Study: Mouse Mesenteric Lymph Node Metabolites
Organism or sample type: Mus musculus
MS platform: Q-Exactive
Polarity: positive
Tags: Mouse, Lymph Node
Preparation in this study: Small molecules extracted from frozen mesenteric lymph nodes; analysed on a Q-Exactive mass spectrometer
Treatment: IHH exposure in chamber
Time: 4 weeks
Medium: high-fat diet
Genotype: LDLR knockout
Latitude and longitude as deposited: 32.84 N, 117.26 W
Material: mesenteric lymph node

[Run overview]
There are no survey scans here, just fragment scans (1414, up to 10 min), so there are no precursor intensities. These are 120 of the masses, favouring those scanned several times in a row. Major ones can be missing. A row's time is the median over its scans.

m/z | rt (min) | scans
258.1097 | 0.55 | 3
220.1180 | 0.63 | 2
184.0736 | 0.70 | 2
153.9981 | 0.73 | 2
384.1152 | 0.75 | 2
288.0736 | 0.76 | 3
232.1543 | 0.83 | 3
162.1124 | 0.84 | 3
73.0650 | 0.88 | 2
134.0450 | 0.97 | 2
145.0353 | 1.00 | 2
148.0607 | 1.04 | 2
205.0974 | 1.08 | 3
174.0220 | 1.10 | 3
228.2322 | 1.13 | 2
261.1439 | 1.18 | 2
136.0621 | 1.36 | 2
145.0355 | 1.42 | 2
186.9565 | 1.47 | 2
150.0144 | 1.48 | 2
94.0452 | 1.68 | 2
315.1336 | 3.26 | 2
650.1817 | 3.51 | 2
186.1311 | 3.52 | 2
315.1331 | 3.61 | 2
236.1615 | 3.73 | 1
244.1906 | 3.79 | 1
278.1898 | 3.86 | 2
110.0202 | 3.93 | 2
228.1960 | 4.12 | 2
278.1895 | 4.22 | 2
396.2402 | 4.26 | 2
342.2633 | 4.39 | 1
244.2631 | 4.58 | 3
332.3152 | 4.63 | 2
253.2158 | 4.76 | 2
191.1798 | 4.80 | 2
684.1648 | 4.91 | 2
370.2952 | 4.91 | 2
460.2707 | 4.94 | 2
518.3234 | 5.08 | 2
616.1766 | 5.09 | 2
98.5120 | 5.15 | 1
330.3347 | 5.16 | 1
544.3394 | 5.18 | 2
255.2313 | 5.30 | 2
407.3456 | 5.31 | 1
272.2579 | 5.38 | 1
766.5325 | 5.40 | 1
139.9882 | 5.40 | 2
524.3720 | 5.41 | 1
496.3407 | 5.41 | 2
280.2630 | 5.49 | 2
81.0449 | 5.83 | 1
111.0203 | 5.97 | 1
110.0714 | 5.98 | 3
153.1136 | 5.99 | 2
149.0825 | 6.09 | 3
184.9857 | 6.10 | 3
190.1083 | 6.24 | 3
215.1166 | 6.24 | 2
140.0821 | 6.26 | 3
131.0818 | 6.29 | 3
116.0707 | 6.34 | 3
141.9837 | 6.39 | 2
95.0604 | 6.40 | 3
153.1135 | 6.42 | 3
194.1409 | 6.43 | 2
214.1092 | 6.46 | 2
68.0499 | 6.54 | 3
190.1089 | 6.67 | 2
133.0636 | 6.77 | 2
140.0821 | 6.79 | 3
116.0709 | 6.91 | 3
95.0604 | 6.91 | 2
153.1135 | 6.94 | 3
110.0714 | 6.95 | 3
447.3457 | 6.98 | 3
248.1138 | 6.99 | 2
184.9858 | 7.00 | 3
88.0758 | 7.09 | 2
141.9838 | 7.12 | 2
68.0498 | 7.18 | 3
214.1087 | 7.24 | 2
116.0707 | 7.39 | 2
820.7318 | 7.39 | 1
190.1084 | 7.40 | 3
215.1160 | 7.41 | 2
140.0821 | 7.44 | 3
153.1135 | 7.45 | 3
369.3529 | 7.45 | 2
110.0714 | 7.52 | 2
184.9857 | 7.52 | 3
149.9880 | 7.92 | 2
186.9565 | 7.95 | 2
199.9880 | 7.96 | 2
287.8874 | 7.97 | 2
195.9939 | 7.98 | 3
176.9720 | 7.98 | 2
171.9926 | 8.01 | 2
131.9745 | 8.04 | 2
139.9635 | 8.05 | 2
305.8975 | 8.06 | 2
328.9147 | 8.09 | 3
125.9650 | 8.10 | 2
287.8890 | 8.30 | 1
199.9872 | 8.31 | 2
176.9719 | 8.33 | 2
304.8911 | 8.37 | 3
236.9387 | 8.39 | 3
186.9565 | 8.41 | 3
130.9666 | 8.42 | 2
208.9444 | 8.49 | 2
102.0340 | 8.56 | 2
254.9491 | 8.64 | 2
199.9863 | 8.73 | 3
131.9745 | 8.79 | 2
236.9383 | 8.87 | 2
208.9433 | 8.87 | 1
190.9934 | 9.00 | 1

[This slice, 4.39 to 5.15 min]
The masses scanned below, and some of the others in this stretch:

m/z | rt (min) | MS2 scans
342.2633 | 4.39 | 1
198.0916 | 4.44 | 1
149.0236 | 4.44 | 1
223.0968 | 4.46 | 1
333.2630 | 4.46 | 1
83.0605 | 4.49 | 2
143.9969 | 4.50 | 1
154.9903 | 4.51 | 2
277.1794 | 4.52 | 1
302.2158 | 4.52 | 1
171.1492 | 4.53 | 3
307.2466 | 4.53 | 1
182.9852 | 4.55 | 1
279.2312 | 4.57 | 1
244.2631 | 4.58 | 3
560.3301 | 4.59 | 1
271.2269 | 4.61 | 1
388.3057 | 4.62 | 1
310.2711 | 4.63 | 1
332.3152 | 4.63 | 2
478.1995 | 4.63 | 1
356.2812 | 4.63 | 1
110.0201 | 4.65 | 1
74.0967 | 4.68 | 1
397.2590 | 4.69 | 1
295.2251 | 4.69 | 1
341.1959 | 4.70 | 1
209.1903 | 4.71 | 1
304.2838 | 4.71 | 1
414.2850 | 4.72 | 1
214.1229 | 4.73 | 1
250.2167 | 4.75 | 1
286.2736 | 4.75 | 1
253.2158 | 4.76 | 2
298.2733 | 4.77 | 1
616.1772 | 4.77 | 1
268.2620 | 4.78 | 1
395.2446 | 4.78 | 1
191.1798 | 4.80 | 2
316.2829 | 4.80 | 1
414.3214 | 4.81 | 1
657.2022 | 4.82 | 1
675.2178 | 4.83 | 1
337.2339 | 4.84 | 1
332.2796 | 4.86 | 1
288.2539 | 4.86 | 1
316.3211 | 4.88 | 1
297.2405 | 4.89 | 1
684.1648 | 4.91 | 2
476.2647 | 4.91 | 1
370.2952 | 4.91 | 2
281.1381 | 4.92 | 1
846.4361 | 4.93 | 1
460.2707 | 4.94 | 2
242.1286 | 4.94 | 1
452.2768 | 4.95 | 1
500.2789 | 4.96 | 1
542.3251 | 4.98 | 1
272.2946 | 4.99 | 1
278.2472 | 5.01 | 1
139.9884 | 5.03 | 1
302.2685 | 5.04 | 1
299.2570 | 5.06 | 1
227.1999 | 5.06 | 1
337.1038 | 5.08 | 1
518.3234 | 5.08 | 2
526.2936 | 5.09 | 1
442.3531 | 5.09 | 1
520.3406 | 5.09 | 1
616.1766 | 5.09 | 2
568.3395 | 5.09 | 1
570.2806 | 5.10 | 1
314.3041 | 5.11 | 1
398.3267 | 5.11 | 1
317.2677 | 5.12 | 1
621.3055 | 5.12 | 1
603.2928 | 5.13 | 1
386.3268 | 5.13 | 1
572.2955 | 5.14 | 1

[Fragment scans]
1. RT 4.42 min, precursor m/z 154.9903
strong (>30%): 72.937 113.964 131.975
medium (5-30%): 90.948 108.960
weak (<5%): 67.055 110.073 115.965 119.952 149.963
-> Likely inorganic or metal-containing ion. Confidence 0.80.

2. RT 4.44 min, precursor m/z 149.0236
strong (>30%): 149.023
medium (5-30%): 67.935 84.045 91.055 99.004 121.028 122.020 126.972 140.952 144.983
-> Precursor loses CO to 121.028. Ion formula probably C8H5O3+. Possibly formed in the source.

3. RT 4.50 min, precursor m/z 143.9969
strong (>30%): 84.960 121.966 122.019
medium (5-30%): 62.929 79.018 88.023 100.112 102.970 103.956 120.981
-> By mass alone: 79.018 C5H3O+. Formula: undetermined. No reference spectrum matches.

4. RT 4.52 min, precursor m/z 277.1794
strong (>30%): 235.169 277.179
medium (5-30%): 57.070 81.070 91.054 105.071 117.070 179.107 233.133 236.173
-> Precursor loses C2H2O to 235.169. Ion C17H25O3+, likely [M+H]+ of C17H24O3; structure open. Confidence 0.85.
Ranked candidates for C17H24O3 [M+H]+:
(2,6-ditert-butyl-4-formylphenyl) acetate, CC(=O)Oc1c(C(C)(C)C)cc(C=O)cc1C(C)(C)C, p=0.17
(2,4-ditert-butyl-6-formylphenyl) acetate, CC(=O)Oc1c(C=O)cc(C(C)(C)C)cc1C(C)(C)C, p=0.03
other, p=0.80

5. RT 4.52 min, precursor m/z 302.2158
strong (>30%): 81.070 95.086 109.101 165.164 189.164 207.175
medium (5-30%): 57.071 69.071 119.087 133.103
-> Ion formula probably C16H32NO2S+. Confidence 0.81.

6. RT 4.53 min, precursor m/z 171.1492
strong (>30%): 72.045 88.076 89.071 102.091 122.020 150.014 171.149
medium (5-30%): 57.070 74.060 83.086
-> Assigned ions: 102.091 C5H12NO+, 89.071 C3H9N2O+, 88.076 C4H10NO+, 72.045 C3H6NO+. Ion C9H19N2O+, likely [M+H]+ of C9H18N2O; structure open. Confidence 0.89.

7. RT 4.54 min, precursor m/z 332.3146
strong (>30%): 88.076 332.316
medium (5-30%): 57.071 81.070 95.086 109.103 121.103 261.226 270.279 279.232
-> Assigned product ions: 270.279 C17H36NO+, 88.076 C4H10NO+, 81.070 C6H9+. Ion formula probably C19H42NO3+. Confidence 0.60.

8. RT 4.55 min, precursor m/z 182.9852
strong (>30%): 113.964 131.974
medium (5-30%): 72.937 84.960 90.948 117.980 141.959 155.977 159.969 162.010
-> Likely inorganic or metal-containing ion. Confidence 0.80.

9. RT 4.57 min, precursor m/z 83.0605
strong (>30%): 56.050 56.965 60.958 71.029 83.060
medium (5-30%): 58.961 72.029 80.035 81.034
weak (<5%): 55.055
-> Precursor loses HCN to 56.050. Ion formula probably C4H7N2+. The call may need more than this one scan. Some main peaks are unassigned, so the spectrum may be mixed.

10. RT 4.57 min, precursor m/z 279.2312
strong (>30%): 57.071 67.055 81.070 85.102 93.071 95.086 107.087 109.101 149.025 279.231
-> Assigned ions: 95.086 C7H11+, 81.070 C6H9+, 67.055 C5H7+. A weak lead: FA 18:2;O, C18H32O3, [M+H-H2O]+. Confidence 0.54.

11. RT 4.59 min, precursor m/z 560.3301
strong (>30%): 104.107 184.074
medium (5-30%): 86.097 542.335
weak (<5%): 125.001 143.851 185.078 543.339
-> Peaks explained: 184.074 C5H15NO4P+, 104.107 C5H14NO+, 86.097 C5H12N+. Ion C28H51NO8P+, likely [M+H]+ of C28H50NO8P; structure open. Confidence 0.97. Likely class: Glycerophospholipids.

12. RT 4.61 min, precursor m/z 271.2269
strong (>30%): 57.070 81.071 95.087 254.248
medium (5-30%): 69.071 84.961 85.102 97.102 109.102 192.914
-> Peaks explained: 109.102 C8H13+, 95.087 C7H11+, 85.102 C6H13+, 81.071 C6H9+, 69.071 C5H9+, 57.070 C4H9+. Ion formula probably C16H31O3+. Confidence 0.57.

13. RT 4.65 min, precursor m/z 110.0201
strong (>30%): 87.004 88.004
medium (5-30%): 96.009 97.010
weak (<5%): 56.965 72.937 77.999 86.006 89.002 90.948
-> Likely inorganic or metal-containing ion. A better scan would help confirm this. Confidence 0.89.

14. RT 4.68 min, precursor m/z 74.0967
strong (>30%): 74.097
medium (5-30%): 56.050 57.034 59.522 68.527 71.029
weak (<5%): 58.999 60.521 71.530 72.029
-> Ion formula probably C4H12N+. A better scan would help confirm this.

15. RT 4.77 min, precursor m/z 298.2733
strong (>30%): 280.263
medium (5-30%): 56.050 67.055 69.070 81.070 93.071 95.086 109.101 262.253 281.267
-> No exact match. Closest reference: SPB 17:1;O2 ([M+H]+ 286.2741), shifted by +12.0000 (+C). That gives C18H35NO2 ([M+H]+). Treat the relationship as a lead only.

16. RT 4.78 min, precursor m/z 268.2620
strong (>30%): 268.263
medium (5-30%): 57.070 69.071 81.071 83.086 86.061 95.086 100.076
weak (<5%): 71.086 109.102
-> Assigned ions: 100.076 C5H10NO+, 69.071 C5H9+, 57.070 C4H9+. Ion formula C17H34NO+; adduct and structure open. Confidence 1.00.

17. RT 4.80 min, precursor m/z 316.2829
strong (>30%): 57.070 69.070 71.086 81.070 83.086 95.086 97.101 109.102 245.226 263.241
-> Assigned ions: 95.086 C7H11+, 83.086 C6H11+, 81.070 C6H9+, 71.086 C5H11+, 69.070 C5H9+, 57.070 C4H9+. Ion formula C18H38NO3+; adduct and structure open. Confidence 1.00.
Ranked candidates for C18H34O3 [M+NH4]+:
FA 18:1+1O, CCCCCCCCC1OC1CCCCCCCC(=O)O, p=0.48
other, p=0.52

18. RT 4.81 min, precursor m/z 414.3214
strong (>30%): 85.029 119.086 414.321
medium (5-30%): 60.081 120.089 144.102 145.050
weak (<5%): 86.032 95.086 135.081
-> Level 3: CAR 16:1;O | C23H43NO5 | [M+H]+.

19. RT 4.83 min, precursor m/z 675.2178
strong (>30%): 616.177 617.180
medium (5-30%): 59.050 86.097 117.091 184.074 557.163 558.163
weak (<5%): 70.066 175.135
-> By mass alone: 117.091 C6H13O2+, 86.097 C5H12N+, 59.050 C3H7O+. Formula: undetermined. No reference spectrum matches.

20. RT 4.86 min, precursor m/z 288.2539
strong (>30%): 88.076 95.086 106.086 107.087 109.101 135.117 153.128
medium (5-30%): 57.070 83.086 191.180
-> Fragments: 153.128 C10H17O+, 135.117 C10H15+, 109.101 C8H13+, 106.086 C4H12NO2+, 95.086 C7H11+, 88.076 C4H10NO+. Ion formula C16H34NO3+; adduct and structure open. Confidence 1.00.
Ranked candidates for C16H33NO3 [M+H]+:
Lauryl diethanolamide, CCCCCCCCCCCC(=O)N(CCO)CCO, p=0.12
N-(1,3-dihydroxy-2-methylpropan-2-yl)dodecanamide, CCCCCCCCCCCC(=O)NC(C)(CO)CO, p=0.03
other, p=0.85

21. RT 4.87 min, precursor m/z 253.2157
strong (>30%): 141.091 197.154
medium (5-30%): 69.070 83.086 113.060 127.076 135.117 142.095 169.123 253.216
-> Ion formula C16H29O2+; adduct and structure open. Confidence 0.98.

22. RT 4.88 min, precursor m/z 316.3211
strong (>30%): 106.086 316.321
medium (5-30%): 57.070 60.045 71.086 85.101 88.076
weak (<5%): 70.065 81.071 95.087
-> Ion formula C19H42NO2+; adduct and structure open. Confidence 1.00.

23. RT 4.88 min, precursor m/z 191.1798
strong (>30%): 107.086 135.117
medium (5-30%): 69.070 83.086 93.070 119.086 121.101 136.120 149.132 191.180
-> Fragment formulas: 135.117 C10H15+, 121.101 C9H13+, 119.086 C9H11+, 107.086 C8H11+. Ion formula C14H23+; adduct and structure open. Possibly formed in the source. Confidence 1.00.

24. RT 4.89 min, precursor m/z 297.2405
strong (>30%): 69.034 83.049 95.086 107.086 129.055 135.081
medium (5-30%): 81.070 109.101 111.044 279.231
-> Ion formula C18H33O3+; adduct and structure open. Confidence 0.92.

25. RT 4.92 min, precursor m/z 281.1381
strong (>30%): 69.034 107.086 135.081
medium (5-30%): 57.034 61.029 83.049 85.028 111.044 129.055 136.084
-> Ion formula C15H21O5+; adduct and structure open. Confidence 1.00.
Ranked candidates for C15H22O6 [M+H-H2O]+:
Cc1ccc(C2OC(CO)C(O)C(C(O)CO)O2)cc1C, p=0.27
Cc1ccc(C2OCC(O)C(C(O)C(O)CO)O2)cc1C, p=0.09
Cc1ccc(C2OCC(O)C(C(O)C(O)CO)O2)c(C)c1, p=0.07
other, p=0.57

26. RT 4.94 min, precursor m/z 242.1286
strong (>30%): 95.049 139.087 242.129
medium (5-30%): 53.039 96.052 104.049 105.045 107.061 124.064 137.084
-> Assigned product ions: 139.087 C7H11N2O+, 107.061 C6H7N2+, 105.045 C6H5N2+, 104.049 C7H6N+, 95.049 C6H7O+, 53.039 C4H5+. Ion C14H16N3O+, likely [M+H]+ of C14H15N3O; structure open. Confidence 0.99. Likely class: Benzene and substituted derivatives.
Ranked candidates for C14H15N3O [M+H]+:
2-methoxy-5-methyl-4-phenyldiazenylaniline, COc1cc(N=Nc2ccccc2)c(C)cc1N, p=0.46
5-methoxy-2-methyl-4-phenyldiazenylaniline, COc1cc(N)c(C)cc1N=Nc1ccccc1, p=0.09
5-methoxy-2-methyl-3-phenyldiazenylaniline, COc1cc(N)c(C)c(N=Nc2ccccc2)c1, p=0.04
other, p=0.41

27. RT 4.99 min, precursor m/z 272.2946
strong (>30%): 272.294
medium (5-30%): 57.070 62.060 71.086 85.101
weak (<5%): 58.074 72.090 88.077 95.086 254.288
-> Fragments: 62.060 C2H8NO+, 57.070 C4H9+. Ion formula C17H38NO+; adduct and structure open. Confidence 1.00.

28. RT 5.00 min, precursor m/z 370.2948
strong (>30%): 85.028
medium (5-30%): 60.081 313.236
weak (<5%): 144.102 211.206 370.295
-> Ion formula C21H40NO4+; adduct and structure open. Confidence 1.00. Likely class: Fatty Acyls.

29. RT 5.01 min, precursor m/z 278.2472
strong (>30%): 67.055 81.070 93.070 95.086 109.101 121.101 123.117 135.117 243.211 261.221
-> Assigned product ions: 95.086 C7H11+, 81.070 C6H9+, 67.055 C5H7+. Ion formula C18H32NO+; adduct and structure open. Confidence 0.98. Likely class: Fatty Acyls.

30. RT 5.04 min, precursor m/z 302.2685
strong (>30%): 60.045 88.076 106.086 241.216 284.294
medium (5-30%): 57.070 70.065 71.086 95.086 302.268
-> Peaks explained: 241.216 C15H29O2+, 106.086 C4H12NO2+, 88.076 C4H10NO+, 60.045 C2H6NO+. Ion C17H36NO3+, likely [M+H]+ of C17H35NO3; structure open. Confidence 0.96. Likely class: Fatty Acyls.
Ranked candidates for C17H35NO3 [M+H]+:
N,N-bis(2-hydroxyethyl)tridecanamide, CCCCCCCCCCCCC(=O)N(CCO)CCO, p=0.33
other, p=0.67

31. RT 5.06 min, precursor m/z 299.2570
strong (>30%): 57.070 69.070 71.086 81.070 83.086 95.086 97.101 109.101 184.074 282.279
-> By mass alone: 97.101 C7H13+, 95.086 C7H11+, 83.086 C6H11+, 81.070 C6H9+, 69.070 C5H9+. Formula: undetermined. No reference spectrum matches.

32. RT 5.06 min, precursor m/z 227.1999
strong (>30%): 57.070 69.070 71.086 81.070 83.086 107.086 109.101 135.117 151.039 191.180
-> Ion formula C14H27O2+; adduct and structure open. Confidence 1.00. Likely class: Fatty Acyls.

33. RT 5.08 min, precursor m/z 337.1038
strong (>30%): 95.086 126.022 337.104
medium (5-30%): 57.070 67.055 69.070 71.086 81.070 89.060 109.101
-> Ion C18H18NaO5+, likely [M+Na]+ of C18H18O5; structure open. A better scan would help confirm this. Confidence 0.71.

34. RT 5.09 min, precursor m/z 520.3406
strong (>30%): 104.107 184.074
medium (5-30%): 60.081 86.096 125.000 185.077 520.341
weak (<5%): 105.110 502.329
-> Assigned ions: 184.074 C5H15NO4P+, 104.107 C5H14NO+, 86.096 C5H12N+. Fragments are those of a lysophosphatidylcholine. Mass fits LPC 18:2, C26H50NO7P, as [M+H]+.

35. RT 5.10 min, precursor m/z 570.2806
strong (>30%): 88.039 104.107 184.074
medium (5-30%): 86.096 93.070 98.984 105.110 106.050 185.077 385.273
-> A weak lead: LPS 22:6, C28H44NO9P, [M+H]+. Confidence 0.62.

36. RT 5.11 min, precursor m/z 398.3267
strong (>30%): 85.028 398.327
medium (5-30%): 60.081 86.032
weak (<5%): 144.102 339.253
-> Ion formula C23H44NO4+; adduct and structure open. Confidence 1.00. Likely class: Fatty Acyls.

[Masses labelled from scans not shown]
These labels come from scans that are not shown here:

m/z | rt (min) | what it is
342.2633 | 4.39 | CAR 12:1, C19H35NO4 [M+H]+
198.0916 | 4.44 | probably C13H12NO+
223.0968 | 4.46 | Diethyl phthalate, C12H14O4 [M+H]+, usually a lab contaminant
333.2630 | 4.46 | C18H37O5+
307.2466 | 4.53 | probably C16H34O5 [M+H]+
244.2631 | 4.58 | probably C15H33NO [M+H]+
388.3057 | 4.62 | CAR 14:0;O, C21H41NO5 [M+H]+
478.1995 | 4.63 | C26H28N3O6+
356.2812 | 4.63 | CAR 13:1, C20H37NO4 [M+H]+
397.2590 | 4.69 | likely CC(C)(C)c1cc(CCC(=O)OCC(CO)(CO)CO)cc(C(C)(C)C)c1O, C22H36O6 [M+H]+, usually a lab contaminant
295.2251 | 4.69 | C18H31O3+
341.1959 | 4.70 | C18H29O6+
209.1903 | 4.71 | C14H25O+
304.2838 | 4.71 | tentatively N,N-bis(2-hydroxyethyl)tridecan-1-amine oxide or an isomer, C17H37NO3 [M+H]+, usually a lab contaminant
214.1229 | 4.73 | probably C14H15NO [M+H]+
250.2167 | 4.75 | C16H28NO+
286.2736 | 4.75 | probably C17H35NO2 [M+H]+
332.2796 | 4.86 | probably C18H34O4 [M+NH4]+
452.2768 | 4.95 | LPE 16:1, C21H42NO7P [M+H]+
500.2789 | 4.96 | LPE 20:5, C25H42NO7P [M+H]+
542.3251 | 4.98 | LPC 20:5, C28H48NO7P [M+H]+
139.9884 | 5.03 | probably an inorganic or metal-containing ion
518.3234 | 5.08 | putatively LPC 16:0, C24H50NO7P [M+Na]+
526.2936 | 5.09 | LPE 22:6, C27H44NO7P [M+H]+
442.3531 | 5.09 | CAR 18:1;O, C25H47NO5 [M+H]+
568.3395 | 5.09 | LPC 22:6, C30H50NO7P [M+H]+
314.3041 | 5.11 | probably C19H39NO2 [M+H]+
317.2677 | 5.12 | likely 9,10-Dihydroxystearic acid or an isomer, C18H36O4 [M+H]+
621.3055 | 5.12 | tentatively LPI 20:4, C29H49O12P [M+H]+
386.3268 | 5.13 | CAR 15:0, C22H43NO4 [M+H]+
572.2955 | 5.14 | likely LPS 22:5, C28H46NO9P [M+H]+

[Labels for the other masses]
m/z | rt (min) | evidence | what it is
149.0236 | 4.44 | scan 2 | tentatively C8H5O3+
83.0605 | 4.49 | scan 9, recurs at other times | tentatively C4H7N2+ (the spectrum may be mixed) (perhaps background, or a peak's tail)
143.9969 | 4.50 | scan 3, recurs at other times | no label (perhaps background, or a peak's tail)
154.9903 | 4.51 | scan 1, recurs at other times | probably an inorganic or metal-containing ion (perhaps background, or a peak's tail)
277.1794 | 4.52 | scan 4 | probably C17H24O3 [M+H]+
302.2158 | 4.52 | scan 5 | tentatively C16H32NO2S+
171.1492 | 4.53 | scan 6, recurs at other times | probably C9H18N2O [M+H]+ (perhaps background, or a peak's tail)
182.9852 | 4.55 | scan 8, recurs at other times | probably an inorganic or metal-containing ion (perhaps background, or a peak's tail)
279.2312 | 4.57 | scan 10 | tentatively FA 18:2;O, C18H32O3 [M+H-H2O]+
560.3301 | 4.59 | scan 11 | probably C28H50NO8P [M+H]+
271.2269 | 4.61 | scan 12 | tentatively C16H31O3+
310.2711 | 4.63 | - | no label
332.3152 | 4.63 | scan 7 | tentatively C19H42NO3+
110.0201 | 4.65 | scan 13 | probably an inorganic or metal-containing ion
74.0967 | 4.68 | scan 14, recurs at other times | tentatively C4H12N+ (perhaps background, or a peak's tail)
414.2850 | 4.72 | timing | probably [M+NH4]+ of the molecule that gives 397.2590 (C22H36O6), usually a lab contaminant
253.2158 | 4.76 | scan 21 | C16H29O2+
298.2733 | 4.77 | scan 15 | probably C18H35NO2 [M+H]+
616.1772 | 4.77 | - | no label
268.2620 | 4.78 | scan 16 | C17H34NO+
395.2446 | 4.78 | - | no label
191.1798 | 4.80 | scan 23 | C14H23+
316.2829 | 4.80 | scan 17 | C18H38NO3+
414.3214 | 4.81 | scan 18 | CAR 16:1;O, C23H43NO5 [M+H]+
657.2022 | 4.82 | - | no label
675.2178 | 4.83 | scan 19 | no label
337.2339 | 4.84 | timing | probably [M+Na]+ of the molecule that gives 332.2796 (C18H34O4)
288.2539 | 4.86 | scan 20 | C16H34NO3+
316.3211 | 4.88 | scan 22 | C19H42NO2+
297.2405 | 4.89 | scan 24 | C18H33O3+
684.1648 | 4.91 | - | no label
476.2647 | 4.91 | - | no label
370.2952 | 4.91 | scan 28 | C21H40NO4+
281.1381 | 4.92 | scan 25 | C15H21O5+
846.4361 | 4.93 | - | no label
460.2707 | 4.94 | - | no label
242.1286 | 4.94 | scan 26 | probably C14H15N3O [M+H]+
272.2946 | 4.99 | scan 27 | C17H38NO+
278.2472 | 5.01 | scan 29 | C18H32NO+
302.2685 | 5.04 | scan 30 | probably C17H35NO3 [M+H]+
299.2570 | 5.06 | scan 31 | no label
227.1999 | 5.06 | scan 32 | C14H27O2+
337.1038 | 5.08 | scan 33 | probably C18H18O5 [M+Na]+
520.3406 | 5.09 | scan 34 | LPC 18:2, C26H50NO7P [M+H]+
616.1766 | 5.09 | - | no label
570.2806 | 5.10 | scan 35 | tentatively LPS 22:6, C28H44NO9P [M+H]+
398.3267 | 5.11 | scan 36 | C23H44NO4+
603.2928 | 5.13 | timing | probably [M+H-H2O]+ of the molecule that gives 621.3055 (tentatively LPI 20:4)

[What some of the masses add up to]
- At 4.69 min, 2 masses probably come from one molecule, likely CC(C)(C)c1cc(CCC(=O)OCC(CO)(CO)CO)cc(C(C)(C)C)c1O (C22H36O6), usually a lab contaminant: 397.2590 [M+H]+ and 414.2850 [M+NH4]+.
- At 4.86 min, 2 masses probably come from one molecule, C18H34O4: 332.2796 [M+NH4]+ and 337.2339 [M+Na]+.
- At 5.12 min, 2 masses probably come from one molecule, tentatively LPI 20:4 (C29H49O12P): 621.3055 [M+H]+ and 603.2928 [M+H-H2O]+.